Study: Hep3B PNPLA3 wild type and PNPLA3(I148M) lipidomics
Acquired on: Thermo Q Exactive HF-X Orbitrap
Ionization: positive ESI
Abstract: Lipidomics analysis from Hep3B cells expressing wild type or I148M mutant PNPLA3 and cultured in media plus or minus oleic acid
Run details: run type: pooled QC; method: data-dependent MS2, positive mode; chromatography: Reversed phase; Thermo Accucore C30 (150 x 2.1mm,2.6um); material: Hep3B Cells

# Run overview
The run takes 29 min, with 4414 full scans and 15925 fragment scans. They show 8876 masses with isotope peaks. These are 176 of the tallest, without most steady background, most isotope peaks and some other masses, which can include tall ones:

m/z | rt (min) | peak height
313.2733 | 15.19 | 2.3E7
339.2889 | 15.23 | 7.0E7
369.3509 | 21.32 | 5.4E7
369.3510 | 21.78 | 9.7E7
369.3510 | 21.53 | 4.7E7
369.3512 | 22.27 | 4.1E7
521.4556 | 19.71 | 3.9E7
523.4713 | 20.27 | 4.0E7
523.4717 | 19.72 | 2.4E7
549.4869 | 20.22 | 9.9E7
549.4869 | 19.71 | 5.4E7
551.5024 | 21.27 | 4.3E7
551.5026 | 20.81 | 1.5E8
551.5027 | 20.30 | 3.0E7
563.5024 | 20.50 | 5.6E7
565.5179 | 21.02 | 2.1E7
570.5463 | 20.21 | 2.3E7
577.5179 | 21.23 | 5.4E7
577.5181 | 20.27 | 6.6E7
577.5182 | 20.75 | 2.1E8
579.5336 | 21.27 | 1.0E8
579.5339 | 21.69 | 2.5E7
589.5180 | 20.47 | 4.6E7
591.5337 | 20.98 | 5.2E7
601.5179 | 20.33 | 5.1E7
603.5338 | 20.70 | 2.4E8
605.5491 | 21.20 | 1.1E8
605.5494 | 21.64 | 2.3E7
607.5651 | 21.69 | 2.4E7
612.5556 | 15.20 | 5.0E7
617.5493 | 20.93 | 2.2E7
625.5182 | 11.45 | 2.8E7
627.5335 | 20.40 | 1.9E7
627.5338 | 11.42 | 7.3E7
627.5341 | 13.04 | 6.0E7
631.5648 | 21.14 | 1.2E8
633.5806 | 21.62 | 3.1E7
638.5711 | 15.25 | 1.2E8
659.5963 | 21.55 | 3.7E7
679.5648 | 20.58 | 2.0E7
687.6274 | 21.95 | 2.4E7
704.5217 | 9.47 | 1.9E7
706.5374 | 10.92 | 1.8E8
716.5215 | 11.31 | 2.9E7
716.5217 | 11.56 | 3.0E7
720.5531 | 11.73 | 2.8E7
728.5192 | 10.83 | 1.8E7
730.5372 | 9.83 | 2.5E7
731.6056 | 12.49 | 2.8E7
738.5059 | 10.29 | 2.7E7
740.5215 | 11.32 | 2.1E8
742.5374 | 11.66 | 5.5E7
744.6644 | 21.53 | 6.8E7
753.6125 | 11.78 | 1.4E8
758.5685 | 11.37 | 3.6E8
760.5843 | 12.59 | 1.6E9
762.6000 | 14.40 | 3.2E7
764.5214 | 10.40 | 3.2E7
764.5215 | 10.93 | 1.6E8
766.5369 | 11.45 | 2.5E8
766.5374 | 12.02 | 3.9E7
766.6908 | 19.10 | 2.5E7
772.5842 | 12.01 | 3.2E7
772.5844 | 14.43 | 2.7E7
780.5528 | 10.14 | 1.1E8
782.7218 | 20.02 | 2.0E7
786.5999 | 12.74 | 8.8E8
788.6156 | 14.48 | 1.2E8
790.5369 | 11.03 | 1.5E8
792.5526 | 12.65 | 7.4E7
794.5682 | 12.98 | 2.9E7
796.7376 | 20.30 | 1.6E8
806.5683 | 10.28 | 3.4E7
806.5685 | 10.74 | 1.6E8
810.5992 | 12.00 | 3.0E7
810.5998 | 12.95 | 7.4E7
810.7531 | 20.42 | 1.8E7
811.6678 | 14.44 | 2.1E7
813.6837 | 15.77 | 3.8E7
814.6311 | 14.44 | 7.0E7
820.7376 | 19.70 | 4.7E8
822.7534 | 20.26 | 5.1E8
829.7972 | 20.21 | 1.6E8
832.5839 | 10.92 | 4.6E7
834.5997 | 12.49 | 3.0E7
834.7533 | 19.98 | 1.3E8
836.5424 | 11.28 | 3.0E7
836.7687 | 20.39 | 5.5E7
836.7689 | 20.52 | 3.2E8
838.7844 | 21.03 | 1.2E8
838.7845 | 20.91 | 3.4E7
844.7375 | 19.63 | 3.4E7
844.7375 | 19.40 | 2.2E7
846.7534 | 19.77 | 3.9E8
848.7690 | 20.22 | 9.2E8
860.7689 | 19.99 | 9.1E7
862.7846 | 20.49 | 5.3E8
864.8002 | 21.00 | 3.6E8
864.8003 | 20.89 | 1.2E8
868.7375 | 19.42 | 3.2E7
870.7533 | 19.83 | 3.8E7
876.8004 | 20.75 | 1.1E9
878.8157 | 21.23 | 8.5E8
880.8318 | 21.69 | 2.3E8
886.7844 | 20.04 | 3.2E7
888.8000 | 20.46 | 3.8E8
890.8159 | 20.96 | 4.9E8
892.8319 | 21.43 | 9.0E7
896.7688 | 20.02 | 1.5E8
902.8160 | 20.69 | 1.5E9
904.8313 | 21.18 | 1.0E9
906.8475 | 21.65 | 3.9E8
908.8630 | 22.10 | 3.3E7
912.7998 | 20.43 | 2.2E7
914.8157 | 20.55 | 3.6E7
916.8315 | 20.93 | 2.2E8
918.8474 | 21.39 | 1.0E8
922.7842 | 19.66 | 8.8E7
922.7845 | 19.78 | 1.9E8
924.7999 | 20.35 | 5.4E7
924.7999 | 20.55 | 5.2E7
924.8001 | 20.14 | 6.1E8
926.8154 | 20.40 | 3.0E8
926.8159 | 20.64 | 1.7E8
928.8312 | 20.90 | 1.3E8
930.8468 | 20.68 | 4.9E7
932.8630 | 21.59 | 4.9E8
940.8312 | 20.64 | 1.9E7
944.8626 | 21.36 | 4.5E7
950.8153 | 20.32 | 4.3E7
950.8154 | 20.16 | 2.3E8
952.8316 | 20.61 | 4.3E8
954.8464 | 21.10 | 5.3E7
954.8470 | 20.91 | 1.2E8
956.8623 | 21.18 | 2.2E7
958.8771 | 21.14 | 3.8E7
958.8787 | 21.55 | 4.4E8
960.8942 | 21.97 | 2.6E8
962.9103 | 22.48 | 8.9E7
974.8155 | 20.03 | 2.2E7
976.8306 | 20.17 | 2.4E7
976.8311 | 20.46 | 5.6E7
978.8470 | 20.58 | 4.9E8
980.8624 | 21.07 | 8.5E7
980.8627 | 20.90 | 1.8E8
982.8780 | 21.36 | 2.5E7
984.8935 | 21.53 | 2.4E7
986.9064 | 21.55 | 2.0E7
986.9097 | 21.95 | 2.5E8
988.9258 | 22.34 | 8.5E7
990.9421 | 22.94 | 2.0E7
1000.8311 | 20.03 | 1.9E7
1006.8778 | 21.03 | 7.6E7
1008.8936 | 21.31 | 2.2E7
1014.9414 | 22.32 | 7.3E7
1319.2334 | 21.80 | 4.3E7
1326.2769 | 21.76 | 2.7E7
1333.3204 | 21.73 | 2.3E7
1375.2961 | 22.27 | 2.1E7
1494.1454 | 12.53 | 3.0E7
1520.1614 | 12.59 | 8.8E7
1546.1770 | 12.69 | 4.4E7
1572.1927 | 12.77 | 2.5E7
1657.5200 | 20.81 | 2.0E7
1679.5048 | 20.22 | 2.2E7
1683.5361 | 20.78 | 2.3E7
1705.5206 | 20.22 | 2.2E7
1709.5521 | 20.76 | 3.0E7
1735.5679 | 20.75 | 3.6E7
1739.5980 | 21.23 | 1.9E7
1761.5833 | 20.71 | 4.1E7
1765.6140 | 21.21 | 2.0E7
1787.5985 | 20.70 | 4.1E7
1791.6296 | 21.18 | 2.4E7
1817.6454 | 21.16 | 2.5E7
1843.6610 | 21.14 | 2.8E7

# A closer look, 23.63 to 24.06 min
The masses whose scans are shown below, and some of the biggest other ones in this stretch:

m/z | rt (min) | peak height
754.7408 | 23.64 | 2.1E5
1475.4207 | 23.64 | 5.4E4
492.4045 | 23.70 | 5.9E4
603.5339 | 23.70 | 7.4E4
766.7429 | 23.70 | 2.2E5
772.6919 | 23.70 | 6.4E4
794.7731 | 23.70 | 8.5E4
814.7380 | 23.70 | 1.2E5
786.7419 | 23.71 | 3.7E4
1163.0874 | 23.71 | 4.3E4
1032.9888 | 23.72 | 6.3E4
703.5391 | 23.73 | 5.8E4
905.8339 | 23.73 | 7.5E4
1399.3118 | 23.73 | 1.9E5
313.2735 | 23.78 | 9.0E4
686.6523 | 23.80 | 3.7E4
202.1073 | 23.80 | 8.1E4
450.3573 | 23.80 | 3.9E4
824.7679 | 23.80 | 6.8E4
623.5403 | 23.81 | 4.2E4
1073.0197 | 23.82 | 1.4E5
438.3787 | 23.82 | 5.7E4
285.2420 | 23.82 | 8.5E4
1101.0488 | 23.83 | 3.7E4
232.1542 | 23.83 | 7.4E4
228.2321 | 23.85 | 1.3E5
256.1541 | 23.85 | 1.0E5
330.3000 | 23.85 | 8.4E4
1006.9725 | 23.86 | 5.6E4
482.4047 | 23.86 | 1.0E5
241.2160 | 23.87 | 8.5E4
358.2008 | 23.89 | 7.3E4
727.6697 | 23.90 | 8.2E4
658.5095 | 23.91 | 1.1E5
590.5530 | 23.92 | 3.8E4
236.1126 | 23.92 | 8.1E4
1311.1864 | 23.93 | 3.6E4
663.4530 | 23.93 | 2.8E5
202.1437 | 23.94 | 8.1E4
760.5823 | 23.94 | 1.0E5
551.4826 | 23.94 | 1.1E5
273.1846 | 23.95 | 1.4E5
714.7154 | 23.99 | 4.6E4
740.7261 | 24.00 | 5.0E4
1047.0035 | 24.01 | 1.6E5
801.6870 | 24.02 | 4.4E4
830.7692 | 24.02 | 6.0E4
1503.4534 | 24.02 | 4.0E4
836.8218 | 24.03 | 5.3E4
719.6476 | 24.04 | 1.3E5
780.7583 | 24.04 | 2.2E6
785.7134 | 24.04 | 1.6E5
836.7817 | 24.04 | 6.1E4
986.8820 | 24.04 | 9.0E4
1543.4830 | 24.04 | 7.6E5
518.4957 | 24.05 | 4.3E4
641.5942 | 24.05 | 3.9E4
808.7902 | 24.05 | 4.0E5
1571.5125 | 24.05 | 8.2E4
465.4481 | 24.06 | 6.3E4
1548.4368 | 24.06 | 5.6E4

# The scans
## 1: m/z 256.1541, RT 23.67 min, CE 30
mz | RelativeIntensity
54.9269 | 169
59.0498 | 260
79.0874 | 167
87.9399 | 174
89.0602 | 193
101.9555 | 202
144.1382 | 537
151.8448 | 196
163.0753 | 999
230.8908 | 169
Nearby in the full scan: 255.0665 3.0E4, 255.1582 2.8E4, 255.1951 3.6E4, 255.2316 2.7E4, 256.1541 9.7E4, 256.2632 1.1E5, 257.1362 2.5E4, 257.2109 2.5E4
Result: The ion is C13H22NO4+. This ion alone may not settle the call. Estimated probability 0.98.
Peaks: 59.0498: C3H7O+; 89.0602: C4H9O2+; 163.0753: C10H11O2+

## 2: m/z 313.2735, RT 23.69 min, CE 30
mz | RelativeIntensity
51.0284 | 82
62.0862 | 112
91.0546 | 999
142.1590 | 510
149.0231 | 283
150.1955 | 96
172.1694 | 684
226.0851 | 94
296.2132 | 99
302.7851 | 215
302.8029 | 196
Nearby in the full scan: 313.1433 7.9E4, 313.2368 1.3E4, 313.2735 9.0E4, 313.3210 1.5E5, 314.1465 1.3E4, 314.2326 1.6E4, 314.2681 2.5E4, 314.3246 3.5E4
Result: Not annotated. The spectrum may be mixed.

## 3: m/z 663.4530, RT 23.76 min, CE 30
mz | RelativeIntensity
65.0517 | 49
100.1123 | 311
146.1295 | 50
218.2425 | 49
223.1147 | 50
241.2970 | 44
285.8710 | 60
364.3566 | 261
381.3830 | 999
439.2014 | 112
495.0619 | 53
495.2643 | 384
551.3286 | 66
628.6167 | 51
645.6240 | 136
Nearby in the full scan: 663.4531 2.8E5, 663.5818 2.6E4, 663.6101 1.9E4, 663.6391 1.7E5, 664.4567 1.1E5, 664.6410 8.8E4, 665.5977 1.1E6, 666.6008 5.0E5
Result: Unknown.

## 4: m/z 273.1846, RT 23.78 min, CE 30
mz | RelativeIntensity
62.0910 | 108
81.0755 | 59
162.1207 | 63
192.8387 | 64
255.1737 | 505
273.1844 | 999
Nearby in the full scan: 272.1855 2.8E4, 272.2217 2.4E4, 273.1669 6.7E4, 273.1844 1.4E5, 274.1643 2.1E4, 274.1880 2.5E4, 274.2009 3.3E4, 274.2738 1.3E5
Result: Best ion formula, uncertain: C18H25O2+.

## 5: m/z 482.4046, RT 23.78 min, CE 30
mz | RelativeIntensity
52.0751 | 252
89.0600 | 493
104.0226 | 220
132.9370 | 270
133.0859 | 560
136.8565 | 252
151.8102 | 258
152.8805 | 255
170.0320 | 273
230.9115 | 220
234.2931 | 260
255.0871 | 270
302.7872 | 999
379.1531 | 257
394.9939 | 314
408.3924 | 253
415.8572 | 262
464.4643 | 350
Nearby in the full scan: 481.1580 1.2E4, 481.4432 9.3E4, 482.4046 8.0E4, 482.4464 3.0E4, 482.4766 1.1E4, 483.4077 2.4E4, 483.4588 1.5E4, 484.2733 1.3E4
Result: Unassigned.

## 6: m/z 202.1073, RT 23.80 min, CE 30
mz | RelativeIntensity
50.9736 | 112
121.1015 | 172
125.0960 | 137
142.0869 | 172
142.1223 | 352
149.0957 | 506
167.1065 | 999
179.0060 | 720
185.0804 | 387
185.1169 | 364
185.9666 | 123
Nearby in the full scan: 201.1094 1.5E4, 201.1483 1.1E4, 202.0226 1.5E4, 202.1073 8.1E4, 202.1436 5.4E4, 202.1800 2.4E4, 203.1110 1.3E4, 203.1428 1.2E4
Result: Best ion formula, uncertain: C9H16NO4+. The call may need more than this one scan. Much of the strong signal is not assigned to this ion. The spectrum may be mixed.

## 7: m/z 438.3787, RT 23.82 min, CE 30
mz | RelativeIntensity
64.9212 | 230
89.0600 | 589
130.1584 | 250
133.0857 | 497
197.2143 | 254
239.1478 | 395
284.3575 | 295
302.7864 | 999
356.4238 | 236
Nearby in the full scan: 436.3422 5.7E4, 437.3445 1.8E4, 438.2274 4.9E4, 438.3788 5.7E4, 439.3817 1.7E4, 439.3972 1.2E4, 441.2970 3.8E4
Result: Best ion formula, uncertain: C23H52NO6+. The call may need more than this one scan.

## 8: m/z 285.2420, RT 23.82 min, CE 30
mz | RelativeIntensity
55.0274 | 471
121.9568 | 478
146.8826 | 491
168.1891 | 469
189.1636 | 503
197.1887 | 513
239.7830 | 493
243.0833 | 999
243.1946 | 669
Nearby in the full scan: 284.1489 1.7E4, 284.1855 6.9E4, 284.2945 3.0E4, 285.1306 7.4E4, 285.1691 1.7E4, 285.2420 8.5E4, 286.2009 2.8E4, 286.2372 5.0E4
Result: Best ion formula, uncertain: C17H33O3+. The spectrum may be mixed.

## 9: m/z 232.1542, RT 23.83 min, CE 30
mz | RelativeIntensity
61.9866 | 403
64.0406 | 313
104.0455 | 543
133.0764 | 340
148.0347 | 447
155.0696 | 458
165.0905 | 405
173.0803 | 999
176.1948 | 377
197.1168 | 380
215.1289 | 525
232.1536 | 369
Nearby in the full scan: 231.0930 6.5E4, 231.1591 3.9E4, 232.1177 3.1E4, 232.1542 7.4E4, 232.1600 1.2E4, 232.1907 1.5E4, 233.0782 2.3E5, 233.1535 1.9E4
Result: Best ion formula, uncertain: C11H22NO4+. The call may need more than this one scan. Estimated probability 0.78. The spectrum may be mixed.
Peaks: 165.0905: C10H13O2+; 173.0803: C8H13O4+; 197.1168: C11H17O3+; 215.1289: C11H19O4+; 232.1536: precursor

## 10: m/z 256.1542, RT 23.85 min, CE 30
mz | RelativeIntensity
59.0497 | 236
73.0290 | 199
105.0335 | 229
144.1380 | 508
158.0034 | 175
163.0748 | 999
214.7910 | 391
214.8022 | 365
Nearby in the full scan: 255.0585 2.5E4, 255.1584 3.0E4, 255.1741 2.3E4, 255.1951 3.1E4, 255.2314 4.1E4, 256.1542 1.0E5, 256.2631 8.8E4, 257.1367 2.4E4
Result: The ion is C13H22NO4+. This ion alone may not settle the call. Estimated probability 0.98.
Peaks: 59.0497: C3H7O+; 73.0290: C3H5O2+; 105.0335: C7H5O+; 163.0748: C10H11O2+

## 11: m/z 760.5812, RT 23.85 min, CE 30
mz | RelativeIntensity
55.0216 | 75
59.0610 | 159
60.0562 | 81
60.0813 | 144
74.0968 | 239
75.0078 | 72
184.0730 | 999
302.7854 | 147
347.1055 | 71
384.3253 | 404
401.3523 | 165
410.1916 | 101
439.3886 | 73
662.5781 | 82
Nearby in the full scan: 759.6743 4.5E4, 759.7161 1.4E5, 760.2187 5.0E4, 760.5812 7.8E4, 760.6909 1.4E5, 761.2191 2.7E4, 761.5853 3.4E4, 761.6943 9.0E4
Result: A weak lead: PC 34:1, C42H82NO8P, [M+H]+. This scan alone may not settle the call. Estimated probability 0.68. The spectrum may be mixed.
Peaks: 60.0813: C3H10N+; 74.0968: C4H12N+; 75.0078: C2H3O3+; 184.0730: C5H15NO4P+

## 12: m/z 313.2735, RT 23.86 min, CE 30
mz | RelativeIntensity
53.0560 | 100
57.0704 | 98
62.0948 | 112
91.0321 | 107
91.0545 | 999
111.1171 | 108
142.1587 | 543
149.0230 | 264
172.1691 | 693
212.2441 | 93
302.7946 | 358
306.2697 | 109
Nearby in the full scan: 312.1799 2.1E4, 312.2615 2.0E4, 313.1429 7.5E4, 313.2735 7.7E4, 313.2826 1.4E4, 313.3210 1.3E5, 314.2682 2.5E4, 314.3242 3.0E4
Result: Unassigned. The spectrum may be mixed.

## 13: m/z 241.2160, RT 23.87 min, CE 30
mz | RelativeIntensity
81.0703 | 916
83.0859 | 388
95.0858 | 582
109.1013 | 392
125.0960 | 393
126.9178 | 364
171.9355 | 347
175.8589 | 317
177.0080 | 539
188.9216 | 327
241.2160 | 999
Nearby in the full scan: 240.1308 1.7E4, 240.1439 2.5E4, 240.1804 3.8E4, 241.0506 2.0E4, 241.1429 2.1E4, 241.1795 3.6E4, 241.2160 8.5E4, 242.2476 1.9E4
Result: Best ion formula, uncertain: C15H29O2+. Estimated probability 0.81.
Peaks: 81.0703: C6H9+; 83.0859: C6H11+; 95.0858: C7H11+; 109.1013: C8H13+; 125.0960: C8H13O+; 241.2160: precursor

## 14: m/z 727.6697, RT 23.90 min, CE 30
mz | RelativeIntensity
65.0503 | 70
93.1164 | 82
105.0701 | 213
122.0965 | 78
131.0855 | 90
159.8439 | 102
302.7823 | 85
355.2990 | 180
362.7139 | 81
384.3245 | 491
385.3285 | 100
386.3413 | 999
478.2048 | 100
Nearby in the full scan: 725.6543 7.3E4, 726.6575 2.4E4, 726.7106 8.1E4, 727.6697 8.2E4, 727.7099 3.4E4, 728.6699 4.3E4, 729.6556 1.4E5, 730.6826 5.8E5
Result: Unknown.

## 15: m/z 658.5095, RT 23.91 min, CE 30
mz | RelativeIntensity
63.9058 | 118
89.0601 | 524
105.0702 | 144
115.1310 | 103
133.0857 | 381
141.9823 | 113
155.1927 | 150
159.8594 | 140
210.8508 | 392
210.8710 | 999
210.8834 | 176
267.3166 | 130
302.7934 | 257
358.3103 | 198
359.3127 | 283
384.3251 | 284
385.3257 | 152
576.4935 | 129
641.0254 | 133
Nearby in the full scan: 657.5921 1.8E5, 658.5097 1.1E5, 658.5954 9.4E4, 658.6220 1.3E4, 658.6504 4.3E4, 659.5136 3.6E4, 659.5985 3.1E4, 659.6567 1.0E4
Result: Best ion formula, uncertain: C33H72NO11+. The call may need more than this one scan. Much of the strong signal is not assigned to this ion. The spectrum may be mixed.

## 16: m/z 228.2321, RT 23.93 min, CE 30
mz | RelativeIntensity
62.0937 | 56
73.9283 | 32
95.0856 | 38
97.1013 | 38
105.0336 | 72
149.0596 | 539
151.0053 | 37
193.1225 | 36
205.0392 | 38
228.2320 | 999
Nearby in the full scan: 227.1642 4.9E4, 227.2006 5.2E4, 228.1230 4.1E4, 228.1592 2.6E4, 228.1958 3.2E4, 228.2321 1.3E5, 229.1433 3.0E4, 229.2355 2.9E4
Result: Unknown.

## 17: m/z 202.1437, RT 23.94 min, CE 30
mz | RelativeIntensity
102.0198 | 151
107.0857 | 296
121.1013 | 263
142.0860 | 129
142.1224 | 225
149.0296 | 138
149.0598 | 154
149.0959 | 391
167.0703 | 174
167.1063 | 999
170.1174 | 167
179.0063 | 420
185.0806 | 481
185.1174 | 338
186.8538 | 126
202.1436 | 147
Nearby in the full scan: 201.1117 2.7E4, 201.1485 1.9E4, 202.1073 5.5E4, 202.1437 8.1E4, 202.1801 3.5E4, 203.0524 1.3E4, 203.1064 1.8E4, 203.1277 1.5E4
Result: The ion is C10H20NO3+. Estimated probability 0.98.
Peaks: 107.0857: C8H11+; 121.1013: C9H13+; 149.0959: C10H13O+; 167.1063: C10H15O2+; 170.1174: C9H16NO2+; 185.1174: C10H17O3+; 202.1436: precursor

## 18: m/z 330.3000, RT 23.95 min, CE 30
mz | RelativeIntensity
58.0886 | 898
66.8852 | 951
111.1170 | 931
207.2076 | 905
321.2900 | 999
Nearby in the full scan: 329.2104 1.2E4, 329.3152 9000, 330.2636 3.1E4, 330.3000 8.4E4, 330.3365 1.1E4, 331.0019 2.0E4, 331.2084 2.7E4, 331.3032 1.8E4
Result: Best ion formula, uncertain: C19H40NO3+. Much of the strong signal is not assigned to this ion.

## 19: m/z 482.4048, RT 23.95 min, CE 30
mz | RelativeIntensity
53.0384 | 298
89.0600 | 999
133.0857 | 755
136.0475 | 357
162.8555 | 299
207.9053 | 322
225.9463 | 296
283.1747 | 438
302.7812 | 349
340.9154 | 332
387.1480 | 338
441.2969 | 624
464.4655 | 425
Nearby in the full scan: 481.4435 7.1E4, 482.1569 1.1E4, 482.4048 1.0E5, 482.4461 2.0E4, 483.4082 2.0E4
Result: Best ion formula, uncertain: C25H56NO7+. The call may need more than this one scan. Much of the strong signal is not assigned to this ion.

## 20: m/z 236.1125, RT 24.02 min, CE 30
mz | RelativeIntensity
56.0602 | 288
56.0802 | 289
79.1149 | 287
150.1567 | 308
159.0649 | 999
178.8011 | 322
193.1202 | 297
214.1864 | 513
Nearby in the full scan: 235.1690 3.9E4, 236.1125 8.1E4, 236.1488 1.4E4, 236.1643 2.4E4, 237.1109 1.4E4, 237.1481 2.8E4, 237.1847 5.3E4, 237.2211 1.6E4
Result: Best ion formula, uncertain: C9H18NO6+.

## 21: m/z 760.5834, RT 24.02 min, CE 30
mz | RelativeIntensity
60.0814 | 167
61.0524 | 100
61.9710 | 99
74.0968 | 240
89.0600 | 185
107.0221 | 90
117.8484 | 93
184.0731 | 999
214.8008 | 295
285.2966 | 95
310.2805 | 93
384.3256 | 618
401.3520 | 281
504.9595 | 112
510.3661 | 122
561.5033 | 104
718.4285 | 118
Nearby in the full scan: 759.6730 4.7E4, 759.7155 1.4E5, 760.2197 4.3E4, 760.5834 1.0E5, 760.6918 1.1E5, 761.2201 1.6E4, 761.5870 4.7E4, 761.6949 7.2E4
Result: Probably PC 34:1, C42H82NO8P, as [M+H]+. Estimated probability 0.82. The spectrum may be mixed.
Peaks: 60.0814: C3H10N+; 74.0968: C4H12N+; 184.0731: C5H15NO4P+

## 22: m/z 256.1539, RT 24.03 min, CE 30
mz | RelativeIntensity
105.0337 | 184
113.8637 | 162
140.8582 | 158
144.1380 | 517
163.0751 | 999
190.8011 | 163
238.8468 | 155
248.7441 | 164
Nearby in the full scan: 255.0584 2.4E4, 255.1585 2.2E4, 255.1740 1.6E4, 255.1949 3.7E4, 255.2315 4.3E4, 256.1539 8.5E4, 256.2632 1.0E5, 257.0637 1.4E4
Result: The ion is C13H22NO4+. This ion alone may not settle the call. Estimated probability 0.98.
Peaks: 105.0337: C7H5O+; 163.0751: C10H11O2+

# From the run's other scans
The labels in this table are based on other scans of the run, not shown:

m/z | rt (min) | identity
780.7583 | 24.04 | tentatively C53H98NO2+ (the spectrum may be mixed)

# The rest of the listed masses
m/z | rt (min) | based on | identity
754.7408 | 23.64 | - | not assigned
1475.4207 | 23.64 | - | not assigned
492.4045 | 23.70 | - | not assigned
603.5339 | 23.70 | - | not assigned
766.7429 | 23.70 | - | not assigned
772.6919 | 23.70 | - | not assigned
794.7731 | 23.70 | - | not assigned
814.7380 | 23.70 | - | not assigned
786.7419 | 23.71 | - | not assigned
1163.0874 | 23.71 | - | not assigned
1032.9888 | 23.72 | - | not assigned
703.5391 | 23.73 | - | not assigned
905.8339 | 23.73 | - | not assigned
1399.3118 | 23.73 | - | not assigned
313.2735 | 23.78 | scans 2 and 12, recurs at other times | not assigned (perhaps background, or a peak's tail)
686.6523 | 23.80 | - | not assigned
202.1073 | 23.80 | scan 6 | tentatively C9H16NO4+ (the spectrum may be mixed)
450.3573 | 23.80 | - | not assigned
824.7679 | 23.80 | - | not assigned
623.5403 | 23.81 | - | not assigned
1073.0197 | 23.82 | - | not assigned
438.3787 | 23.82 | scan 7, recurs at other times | tentatively C23H52NO6+ (perhaps background, or a peak's tail)
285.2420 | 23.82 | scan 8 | tentatively C17H33O3+ (the spectrum may be mixed)
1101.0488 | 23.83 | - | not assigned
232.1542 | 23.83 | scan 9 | tentatively C11H22NO4+ (the spectrum may be mixed)
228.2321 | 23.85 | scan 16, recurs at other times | not assigned (perhaps background, or a peak's tail)
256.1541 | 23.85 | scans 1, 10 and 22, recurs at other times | probably C13H22NO4+ (perhaps background, or a peak's tail)
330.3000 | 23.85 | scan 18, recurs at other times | tentatively C19H40NO3+ (the spectrum may be mixed) (perhaps background, or a peak's tail)
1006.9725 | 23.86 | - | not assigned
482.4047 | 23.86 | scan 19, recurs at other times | tentatively C25H56NO7+ (the spectrum may be mixed) (perhaps background, or a peak's tail)
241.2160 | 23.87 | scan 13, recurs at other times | tentatively C15H29O2+ (perhaps background, or a peak's tail)
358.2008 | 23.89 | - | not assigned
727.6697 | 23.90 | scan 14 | not assigned
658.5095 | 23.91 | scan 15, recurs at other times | tentatively C33H72NO11+ (the spectrum may be mixed) (perhaps background, or a peak's tail)
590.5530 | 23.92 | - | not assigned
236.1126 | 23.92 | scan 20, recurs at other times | tentatively C9H18NO6+ (perhaps background, or a peak's tail)
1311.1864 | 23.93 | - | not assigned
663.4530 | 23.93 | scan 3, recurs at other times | not assigned (perhaps background, or a peak's tail)
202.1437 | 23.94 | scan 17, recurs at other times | C10H20NO3+ (perhaps background, or a peak's tail)
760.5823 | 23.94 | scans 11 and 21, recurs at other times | likely PC 34:1, C42H82NO8P [M+H]+ (the spectrum may be mixed) (perhaps background, or a peak's tail)
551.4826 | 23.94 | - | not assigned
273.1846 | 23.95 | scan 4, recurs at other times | tentatively C18H25O2+ (perhaps background, or a peak's tail)
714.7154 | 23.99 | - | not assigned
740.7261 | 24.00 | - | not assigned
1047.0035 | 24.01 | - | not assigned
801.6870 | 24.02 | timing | probably [M+K]+ of the molecule that gives 780.7583 (tentatively C53H94O2)
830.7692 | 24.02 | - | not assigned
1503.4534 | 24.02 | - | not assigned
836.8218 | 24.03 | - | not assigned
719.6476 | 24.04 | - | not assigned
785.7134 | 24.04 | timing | probably [M+Na]+ of the molecule that gives 780.7583 (tentatively C53H94O2)
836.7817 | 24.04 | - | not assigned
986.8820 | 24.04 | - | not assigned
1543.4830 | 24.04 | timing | probably [2M+NH4]+ of the molecule that gives 780.7583 (tentatively C53H94O2)
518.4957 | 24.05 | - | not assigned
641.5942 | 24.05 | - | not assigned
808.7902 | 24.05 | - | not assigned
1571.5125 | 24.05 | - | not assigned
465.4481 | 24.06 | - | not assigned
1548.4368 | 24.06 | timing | probably [2M+Na]+ of the molecule that gives 780.7583 (tentatively C53H94O2)

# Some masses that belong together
- At 24.04 min, 5 masses probably come from one molecule, C53H94O2: 780.7583 [M+NH4]+, 785.7134 [M+Na]+, 801.6870 [M+K]+, 1548.4368 [2M+Na]+ and 1543.4830 [2M+NH4]+.